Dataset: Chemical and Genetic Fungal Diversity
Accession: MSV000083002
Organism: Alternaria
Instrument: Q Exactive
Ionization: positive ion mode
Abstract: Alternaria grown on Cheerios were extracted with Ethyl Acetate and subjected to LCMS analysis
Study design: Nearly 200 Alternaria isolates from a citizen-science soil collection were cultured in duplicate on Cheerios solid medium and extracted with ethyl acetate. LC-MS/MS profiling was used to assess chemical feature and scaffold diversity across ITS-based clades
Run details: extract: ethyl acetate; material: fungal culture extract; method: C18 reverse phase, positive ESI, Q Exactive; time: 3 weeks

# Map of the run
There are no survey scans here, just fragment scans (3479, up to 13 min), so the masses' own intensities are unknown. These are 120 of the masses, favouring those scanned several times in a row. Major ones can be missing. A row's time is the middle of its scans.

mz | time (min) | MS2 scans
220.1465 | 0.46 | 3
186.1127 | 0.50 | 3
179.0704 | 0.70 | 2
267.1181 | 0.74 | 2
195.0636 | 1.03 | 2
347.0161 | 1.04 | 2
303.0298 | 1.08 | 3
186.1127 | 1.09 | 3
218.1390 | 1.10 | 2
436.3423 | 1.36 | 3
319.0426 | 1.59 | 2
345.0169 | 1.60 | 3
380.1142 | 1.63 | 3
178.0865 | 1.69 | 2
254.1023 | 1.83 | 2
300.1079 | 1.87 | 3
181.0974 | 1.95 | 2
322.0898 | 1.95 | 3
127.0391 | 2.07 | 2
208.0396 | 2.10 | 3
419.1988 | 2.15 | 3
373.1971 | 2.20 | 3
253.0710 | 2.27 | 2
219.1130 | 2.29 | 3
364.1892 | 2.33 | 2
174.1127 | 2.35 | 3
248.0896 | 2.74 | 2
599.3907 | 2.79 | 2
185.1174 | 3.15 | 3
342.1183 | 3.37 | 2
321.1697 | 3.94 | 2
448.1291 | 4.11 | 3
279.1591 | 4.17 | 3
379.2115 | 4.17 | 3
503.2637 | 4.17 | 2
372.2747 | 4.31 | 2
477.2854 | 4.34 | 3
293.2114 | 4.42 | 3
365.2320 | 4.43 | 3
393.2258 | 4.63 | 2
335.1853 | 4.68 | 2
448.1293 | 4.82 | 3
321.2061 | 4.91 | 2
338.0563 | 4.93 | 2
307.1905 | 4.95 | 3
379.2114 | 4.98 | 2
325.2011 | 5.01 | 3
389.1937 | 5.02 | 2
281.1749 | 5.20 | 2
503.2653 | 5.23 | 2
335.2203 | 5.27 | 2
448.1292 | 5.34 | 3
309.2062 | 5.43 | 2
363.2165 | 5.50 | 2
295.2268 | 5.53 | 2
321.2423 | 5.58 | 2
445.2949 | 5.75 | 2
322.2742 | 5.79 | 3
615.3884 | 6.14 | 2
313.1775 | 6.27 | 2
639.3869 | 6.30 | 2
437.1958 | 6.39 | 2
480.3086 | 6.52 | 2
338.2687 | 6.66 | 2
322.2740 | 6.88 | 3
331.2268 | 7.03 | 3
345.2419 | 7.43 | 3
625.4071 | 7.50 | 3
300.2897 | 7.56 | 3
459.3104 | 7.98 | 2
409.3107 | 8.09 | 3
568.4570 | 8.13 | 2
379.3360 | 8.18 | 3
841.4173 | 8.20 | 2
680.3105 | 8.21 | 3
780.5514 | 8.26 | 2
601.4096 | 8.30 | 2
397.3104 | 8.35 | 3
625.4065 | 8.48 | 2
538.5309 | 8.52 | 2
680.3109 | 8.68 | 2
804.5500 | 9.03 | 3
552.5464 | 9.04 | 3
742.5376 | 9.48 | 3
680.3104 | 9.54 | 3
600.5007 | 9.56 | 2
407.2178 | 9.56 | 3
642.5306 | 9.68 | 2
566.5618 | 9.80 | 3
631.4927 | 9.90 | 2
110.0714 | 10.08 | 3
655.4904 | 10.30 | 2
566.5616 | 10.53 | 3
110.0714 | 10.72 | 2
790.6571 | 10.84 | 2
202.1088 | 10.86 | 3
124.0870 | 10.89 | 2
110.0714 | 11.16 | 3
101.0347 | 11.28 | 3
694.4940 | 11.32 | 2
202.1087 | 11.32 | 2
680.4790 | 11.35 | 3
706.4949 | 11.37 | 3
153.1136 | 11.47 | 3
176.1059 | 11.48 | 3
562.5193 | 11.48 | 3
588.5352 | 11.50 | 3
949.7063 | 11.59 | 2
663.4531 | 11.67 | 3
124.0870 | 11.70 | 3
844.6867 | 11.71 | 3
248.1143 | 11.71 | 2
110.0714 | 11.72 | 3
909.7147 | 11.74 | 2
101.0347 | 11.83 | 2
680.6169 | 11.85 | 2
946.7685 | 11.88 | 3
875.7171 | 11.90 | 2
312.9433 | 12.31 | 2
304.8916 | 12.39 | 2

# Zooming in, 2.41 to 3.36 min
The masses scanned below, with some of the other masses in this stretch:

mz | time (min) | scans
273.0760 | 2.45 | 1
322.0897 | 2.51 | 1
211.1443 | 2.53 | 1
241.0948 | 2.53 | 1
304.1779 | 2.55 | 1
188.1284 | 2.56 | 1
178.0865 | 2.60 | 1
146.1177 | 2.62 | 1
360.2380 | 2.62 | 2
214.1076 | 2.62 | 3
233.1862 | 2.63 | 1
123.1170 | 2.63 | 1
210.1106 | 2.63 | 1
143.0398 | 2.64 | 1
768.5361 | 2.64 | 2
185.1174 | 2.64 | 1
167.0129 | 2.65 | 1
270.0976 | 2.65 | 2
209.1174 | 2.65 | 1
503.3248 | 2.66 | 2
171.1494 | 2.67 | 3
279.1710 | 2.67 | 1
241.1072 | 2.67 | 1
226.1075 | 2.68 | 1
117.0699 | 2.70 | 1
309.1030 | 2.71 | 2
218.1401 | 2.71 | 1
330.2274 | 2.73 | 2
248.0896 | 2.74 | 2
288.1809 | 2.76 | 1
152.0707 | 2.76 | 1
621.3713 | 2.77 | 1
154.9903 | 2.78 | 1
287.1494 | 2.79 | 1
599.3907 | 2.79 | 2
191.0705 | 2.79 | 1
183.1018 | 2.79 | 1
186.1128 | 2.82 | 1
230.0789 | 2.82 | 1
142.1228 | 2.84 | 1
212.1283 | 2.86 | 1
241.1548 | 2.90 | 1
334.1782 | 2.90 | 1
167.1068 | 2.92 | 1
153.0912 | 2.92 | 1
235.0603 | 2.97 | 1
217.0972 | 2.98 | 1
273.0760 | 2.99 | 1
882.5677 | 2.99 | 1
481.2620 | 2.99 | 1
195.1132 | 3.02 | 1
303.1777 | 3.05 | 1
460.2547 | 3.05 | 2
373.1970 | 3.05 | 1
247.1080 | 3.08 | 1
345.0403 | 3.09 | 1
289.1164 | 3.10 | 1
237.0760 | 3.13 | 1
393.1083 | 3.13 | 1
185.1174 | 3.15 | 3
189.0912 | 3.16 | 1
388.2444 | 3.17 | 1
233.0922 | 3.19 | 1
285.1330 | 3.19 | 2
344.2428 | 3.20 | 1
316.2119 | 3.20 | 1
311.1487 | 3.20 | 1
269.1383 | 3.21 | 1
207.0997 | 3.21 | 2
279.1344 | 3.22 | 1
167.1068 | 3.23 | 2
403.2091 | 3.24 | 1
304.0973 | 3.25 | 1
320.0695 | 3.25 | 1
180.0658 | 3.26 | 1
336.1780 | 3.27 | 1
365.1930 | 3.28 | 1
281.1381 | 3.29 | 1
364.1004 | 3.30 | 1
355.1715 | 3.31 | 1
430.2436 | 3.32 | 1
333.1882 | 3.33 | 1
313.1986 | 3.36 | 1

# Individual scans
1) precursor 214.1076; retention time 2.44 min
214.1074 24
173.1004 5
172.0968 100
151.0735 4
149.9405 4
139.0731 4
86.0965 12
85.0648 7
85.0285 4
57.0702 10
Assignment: Likely formula C10H15NO4 ([M+H]+, ion C10H16NO4+).

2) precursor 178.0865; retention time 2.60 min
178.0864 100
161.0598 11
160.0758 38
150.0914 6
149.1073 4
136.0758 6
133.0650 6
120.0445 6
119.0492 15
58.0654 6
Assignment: Ion formula C10H12NO2+; adduct and structure open.
Structure candidates for C10H11NO2 [M+H]+, most likely first: 5-Hydroxytryptophol, OCCc1c[nH]c2ccc(O)cc12, p=0.11; 2-(1H-indol-3-yl)ethane-1,1-diol, OC(O)Cc1c[nH]c2ccccc12, p=0.04; other, p=0.85

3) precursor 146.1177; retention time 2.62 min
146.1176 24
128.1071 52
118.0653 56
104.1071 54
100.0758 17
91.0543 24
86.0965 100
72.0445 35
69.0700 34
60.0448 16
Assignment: Ion formula C7H16NO2+; adduct and structure open. Possibly formed in the source.

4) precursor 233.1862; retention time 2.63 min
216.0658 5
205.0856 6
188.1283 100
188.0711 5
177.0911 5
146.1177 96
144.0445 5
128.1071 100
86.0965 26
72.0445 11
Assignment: Ion formula C11H25N2O3+; adduct and structure open.
Structure candidates for C11H21NO3 [M+NH4]+, most likely first: 7-(butanoylamino)heptanoic acid, CCCC(=O)NCCCCCCC(=O)O, p=0.18; other, p=0.82

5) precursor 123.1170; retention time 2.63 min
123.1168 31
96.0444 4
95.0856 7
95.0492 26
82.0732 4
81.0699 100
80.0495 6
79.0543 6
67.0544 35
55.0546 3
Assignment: Ion formula C9H15+; adduct and structure open.

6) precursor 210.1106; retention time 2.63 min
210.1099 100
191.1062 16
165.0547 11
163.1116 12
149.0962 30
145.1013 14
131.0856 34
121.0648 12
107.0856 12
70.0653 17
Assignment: By mass alone: 163.1116 C11H15O+, 149.0962 C10H13O+, 131.0856 C10H11+, 107.0856 C8H11+, 70.0653 C4H8N+.

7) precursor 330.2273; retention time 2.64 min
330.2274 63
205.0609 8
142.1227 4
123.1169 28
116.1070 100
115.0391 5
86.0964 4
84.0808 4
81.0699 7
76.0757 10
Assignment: Likely formula C17H31NO5 ([M+H]+, ion C17H32NO5+).
Structure candidates for C17H31NO5 [M+H]+, most likely first: COCCN1C(C)(C)CC(OC(=O)CCCC(=O)O)CC1(C)C (in silico), p=0.09; COCCN1C(C)(C)CC(OC(=O)CCC(=O)OC)CC1(C)C (in silico), p=0.06; other, p=0.85

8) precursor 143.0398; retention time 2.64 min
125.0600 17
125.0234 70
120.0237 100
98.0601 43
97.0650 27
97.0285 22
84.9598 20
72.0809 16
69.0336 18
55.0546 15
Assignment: By mass alone: 98.0601 C5H8NO+, 97.0650 C6H9O+, 69.0336 C4H5O+.

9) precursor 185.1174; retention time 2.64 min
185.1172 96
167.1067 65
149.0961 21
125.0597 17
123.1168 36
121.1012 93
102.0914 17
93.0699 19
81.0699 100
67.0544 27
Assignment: Likely formula C10H16O3 ([M+H]+, ion C10H17O3+).

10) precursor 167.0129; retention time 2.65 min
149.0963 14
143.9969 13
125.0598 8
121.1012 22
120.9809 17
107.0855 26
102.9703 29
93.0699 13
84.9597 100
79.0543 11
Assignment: Probably not a sample metabolite as such: calcium adduct ion, CaC5H7N2O2+. A better scan would help confirm this.

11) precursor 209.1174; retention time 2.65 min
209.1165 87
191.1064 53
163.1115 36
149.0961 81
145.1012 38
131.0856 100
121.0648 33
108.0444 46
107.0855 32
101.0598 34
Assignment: Formula only (level 4): ion C12H17O3+; adduct uncertain.

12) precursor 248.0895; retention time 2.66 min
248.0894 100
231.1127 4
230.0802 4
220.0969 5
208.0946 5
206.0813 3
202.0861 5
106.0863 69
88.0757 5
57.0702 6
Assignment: Likely formula C11H15NO4 ([M+Na]+, ion C11H15NNaO4+).

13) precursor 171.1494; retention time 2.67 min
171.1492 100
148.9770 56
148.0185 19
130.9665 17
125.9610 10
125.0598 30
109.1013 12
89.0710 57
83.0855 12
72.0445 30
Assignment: [M+H]+ of C9H18N2O; a weak lead is 3-Cyclohexyl-1,1-dimethylurea, CN(C)C(=O)NC1CCCCC1 or something close to it.

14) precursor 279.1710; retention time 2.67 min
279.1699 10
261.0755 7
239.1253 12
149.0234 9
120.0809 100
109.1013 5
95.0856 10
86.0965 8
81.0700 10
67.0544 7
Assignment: Likely formula C15H22N2O3 ([M+H]+, ion C15H23N2O3+).

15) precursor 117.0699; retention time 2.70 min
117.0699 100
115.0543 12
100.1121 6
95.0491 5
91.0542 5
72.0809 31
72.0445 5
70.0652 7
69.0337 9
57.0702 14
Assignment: By mass alone: 115.0543 C9H7+, 91.0542 C7H7+.

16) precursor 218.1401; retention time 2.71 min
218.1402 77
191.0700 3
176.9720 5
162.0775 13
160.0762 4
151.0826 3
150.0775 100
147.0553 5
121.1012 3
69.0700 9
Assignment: Likely formula C11H15N5 ([M+H]+, ion C11H16N5+).
Structure candidates for C11H15N5 [M+H]+, most likely first: 9-methyl-N-(3-methylbut-2-enyl)purin-6-amine, CC(C)=CCNc1ncnc2c1ncn2C, p=0.18; N-methyl-N-(3-methylbut-2-enyl)-7H-purin-6-amine, CC(C)=CCN(C)c1ncnc2nc[nH]c12, p=0.10; CC(C)=CCNc1ncnc2c1cnn2C, p=0.07; 7-methyl-N-(3-methylbut-2-enyl)purin-6-amine, CC(C)=CCNc1ncnc2ncn(C)c12, p=0.06; other, p=0.59

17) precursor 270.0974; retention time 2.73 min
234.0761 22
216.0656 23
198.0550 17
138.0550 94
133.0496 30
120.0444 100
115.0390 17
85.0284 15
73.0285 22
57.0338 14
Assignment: Likely formula C12H15NO6 ([M+H]+, ion C12H16NO6+).
Structure candidates for C12H15NO6 [M+H]+, most likely first: O=C(O)c1ccccc1NC1OC(CO)C(O)C1O, p=0.08; 2-[(3,4,5-trihydroxyoxan-2-yl)amino]benzoic acid, O=C(O)c1ccccc1NC1OCC(O)C(O)C1O, p=0.06; other, p=0.86

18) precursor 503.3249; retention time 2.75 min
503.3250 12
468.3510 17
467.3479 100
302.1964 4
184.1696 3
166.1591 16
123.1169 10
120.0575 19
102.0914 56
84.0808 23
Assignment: Neutral losses: HCl to 467.3479. By mass alone: 166.1591 C11H20N+, 123.1169 C9H15+, 102.0914 C5H12NO+, 84.0808 C5H10N+.

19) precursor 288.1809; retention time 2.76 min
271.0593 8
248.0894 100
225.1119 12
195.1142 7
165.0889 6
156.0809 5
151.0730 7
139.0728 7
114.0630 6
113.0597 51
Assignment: Ion formula C14H26NO5+; adduct and structure open. A better scan would help confirm this. Much of the strong signal is not assigned to this ion.

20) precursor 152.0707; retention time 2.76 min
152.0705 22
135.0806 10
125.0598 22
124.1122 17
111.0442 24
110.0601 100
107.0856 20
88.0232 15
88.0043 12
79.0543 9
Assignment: Neutral losses: HCN to 125.0598, C2H2O to 110.0601. Likely formula C8H9NO2 ([M+H]+, ion C8H10NO2+).
Structure candidates for C8H9NO2 [M+H]+, most likely first: Acetaminophen, CC(=O)Nc1ccc(O)cc1, p=0.30; 3-Acetamidophenol, CC(=O)Nc1cccc(O)c1, p=0.08; other, p=0.62

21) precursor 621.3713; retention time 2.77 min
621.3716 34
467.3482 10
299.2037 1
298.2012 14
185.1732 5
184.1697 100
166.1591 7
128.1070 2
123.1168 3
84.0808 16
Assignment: By mass alone: 166.1591 C11H20N+, 84.0808 C5H10N+.

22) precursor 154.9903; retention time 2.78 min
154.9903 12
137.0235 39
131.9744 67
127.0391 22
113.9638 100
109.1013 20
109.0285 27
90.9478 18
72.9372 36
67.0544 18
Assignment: Probably not a sample metabolite as such: iron adduct ion, FeC4H7N2O+.

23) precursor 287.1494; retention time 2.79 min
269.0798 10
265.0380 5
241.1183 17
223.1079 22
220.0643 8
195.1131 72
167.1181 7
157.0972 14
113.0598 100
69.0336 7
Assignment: Ion formula probably C14H23O6+. A better scan would help confirm this. Much of the strong signal is not assigned to this ion.

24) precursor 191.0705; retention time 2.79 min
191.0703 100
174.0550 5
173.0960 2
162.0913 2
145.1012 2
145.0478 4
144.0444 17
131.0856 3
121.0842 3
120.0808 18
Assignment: By mass alone: 131.0856 C10H11+.

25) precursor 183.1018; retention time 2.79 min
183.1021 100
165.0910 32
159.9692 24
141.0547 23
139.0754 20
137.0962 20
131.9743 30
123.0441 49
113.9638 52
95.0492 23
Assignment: Neutral losses: H2O to 165.0910, C3H6 to 141.0547, CH2O2 to 137.0962. Likely formula C10H14O3 ([M+H]+, ion C10H15O3+).

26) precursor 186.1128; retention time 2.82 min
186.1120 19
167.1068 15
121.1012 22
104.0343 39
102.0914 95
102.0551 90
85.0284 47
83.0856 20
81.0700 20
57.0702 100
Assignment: Neutral losses: C5H7NO3 to 57.0702. Likely formula C9H15NO3 ([M+H]+, ion C9H16NO3+).
Structure candidates for C9H15NO3 [M+H]+, most likely first: CC(=O)CC(=O)NC(=O)CC(C)C (in silico), p=0.07; 2-methyl-N-(3-oxobutanoyl)butanamide, CCC(C)C(=O)NC(=O)CC(C)=O, p=0.06; N-(3-oxobutanoyl)pentanamide, CCCCC(=O)NC(=O)CC(C)=O, p=0.04; other, p=0.83

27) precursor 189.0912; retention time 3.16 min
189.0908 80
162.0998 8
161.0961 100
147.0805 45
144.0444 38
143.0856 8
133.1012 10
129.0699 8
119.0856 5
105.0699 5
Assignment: Ion formula C12H13O2+; adduct and structure open.

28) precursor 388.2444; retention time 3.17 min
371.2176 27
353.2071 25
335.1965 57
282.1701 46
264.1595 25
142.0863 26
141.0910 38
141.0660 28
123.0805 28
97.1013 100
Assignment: Likely formula C18H30N2O6 ([M+NH4]+, ion C18H34N3O6+).

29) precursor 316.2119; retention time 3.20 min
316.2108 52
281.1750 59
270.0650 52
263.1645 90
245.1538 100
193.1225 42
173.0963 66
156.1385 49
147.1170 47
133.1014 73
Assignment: Ion formula C16H30NO5+; adduct and structure open.

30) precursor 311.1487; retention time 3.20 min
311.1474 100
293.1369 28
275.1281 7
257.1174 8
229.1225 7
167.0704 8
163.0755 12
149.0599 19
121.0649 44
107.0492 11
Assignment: Likely formula C16H22O6 ([M+H]+, ion C16H23O6+).
Structure candidates for C16H22O6 [M+H]+, most likely first: tetranor-PGJM, O=C(O)CCCCC(=O)CCC1C(=O)C=CC1CCC(=O)O, p=0.07; tetranor-PGDM lactone, O=C(O)CCCCC(=O)CCC1C(=O)CC2OC(=O)CCC21, p=0.06; O=C(O)CCCCC(=O)CCC1C=CC(=O)C1CCC(=O)O, p=0.05; other, p=0.82

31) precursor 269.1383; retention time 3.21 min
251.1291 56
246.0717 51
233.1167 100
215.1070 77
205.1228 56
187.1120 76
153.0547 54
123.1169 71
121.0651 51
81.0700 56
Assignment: Likely formula C14H20O5 ([M+H]+, ion C14H21O5+).
Structure candidates for C14H20O5 [M+H]+, most likely first: Pestalotiopyrolide B, CC1CCCC=CC(O)C2OC2C(O)C=CC(=O)O1, p=0.07; 5-[5-(4-carboxybutyl)furan-2-yl]pentanoic acid, O=C(O)CCCCc1ccc(CCCCC(=O)O)o1, p=0.05; other, p=0.88

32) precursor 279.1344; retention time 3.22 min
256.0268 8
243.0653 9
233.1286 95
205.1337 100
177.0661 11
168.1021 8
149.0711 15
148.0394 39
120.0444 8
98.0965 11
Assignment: Ion formula probably C14H19N2O4+.

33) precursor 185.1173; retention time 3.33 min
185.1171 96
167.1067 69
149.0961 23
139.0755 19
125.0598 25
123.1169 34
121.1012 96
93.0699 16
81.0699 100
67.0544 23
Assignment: Ion formula C10H17O3+; adduct and structure open.

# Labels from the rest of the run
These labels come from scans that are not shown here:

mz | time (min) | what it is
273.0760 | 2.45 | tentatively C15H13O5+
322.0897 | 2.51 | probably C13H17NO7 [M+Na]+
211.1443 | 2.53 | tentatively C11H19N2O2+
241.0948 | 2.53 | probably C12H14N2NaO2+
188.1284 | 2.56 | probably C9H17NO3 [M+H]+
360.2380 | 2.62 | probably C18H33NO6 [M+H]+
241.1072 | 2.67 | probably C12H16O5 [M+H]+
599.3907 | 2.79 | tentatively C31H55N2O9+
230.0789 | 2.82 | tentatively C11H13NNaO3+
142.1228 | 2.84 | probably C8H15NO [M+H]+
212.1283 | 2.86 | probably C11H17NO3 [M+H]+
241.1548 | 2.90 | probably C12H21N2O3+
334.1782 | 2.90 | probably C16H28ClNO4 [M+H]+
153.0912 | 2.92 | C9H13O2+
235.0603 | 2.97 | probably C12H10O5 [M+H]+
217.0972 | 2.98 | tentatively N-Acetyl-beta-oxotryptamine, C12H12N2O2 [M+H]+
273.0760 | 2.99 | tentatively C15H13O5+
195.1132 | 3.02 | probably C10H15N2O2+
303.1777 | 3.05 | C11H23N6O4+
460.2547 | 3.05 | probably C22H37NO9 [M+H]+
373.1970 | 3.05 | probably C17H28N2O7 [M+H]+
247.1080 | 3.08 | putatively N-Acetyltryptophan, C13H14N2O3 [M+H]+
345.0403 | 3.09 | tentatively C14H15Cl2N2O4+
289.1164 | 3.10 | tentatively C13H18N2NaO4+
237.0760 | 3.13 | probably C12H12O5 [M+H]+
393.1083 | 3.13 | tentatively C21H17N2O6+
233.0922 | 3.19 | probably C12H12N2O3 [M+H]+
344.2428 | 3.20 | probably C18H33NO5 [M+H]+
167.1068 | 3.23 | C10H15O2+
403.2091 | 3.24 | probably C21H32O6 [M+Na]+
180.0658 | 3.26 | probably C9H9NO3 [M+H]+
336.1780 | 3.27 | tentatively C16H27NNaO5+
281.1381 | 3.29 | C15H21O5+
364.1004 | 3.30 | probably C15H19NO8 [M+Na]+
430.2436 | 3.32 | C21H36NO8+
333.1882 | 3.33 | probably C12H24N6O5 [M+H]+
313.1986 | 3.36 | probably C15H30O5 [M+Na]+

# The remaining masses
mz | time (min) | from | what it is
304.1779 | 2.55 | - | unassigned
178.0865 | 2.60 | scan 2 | C10H12NO2+
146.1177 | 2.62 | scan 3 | C7H16NO2+
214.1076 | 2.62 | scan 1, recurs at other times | probably C10H15NO4 [M+H]+ (perhaps background, or a peak's tail)
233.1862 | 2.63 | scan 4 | C11H25N2O3+
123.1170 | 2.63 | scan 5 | C9H15+
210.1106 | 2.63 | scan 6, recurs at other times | unassigned (perhaps background, or a peak's tail)
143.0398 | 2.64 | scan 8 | unassigned
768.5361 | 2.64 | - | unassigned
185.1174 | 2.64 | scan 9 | probably C10H16O3 [M+H]+
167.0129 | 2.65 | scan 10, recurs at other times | probably a calcium adduct ion (perhaps background, or a peak's tail)
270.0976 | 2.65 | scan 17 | probably C12H15NO6 [M+H]+
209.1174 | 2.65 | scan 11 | C12H17O3+
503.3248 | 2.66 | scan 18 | unassigned
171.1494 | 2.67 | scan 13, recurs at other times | tentatively 3-Cyclohexyl-1,1-dimethylurea or an isomer, C9H18N2O [M+H]+ (perhaps background, or a peak's tail)
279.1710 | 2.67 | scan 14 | probably C15H22N2O3 [M+H]+
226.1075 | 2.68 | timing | probably [M+H]+ of the molecule that gives 248.0896 (C11H15NO4)
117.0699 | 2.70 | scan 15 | unassigned
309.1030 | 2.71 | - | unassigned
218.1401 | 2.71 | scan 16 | probably C11H15N5 [M+H]+
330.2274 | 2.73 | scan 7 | probably C17H31NO5 [M+H]+
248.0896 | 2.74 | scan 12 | probably C11H15NO4 [M+Na]+
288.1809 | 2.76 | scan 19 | probably C14H26NO5+ (the spectrum may be mixed)
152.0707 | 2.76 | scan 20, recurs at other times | probably C8H9NO2 [M+H]+ (perhaps background, or a peak's tail)
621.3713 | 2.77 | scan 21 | unassigned
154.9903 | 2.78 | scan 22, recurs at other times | probably an iron adduct ion (perhaps background, or a peak's tail)
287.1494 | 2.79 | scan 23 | tentatively C14H23O6+ (the spectrum may be mixed)
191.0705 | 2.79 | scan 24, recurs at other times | unassigned (perhaps background, or a peak's tail)
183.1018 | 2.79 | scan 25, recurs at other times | probably C10H14O3 [M+H]+ (perhaps background, or a peak's tail)
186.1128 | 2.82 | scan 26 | probably C9H15NO3 [M+H]+
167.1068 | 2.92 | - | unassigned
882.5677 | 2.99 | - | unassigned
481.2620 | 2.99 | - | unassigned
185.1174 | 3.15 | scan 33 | C10H17O3+
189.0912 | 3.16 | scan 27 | C12H13O2+
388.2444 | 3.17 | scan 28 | probably C18H30N2O6 [M+NH4]+
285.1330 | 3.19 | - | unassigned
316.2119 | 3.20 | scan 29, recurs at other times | C16H30NO5+ (perhaps background, or a peak's tail)
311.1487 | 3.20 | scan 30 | probably C16H22O6 [M+H]+
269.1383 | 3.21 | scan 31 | probably C14H20O5 [M+H]+
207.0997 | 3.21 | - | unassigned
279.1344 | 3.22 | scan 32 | tentatively C14H19N2O4+
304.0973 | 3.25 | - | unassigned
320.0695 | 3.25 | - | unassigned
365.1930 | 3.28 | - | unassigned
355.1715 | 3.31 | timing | probably [M+Na]+ of the molecule that gives 333.1882 (C12H24N6O5)

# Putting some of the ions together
- At 2.74 min, 2 masses probably come from one molecule, C11H15NO4: 248.0896 [M+Na]+ and 226.1075 [M+H]+.
- At 3.33 min, 2 masses probably come from one molecule, C12H24N6O5: 333.1882 [M+H]+ and 355.1715 [M+Na]+.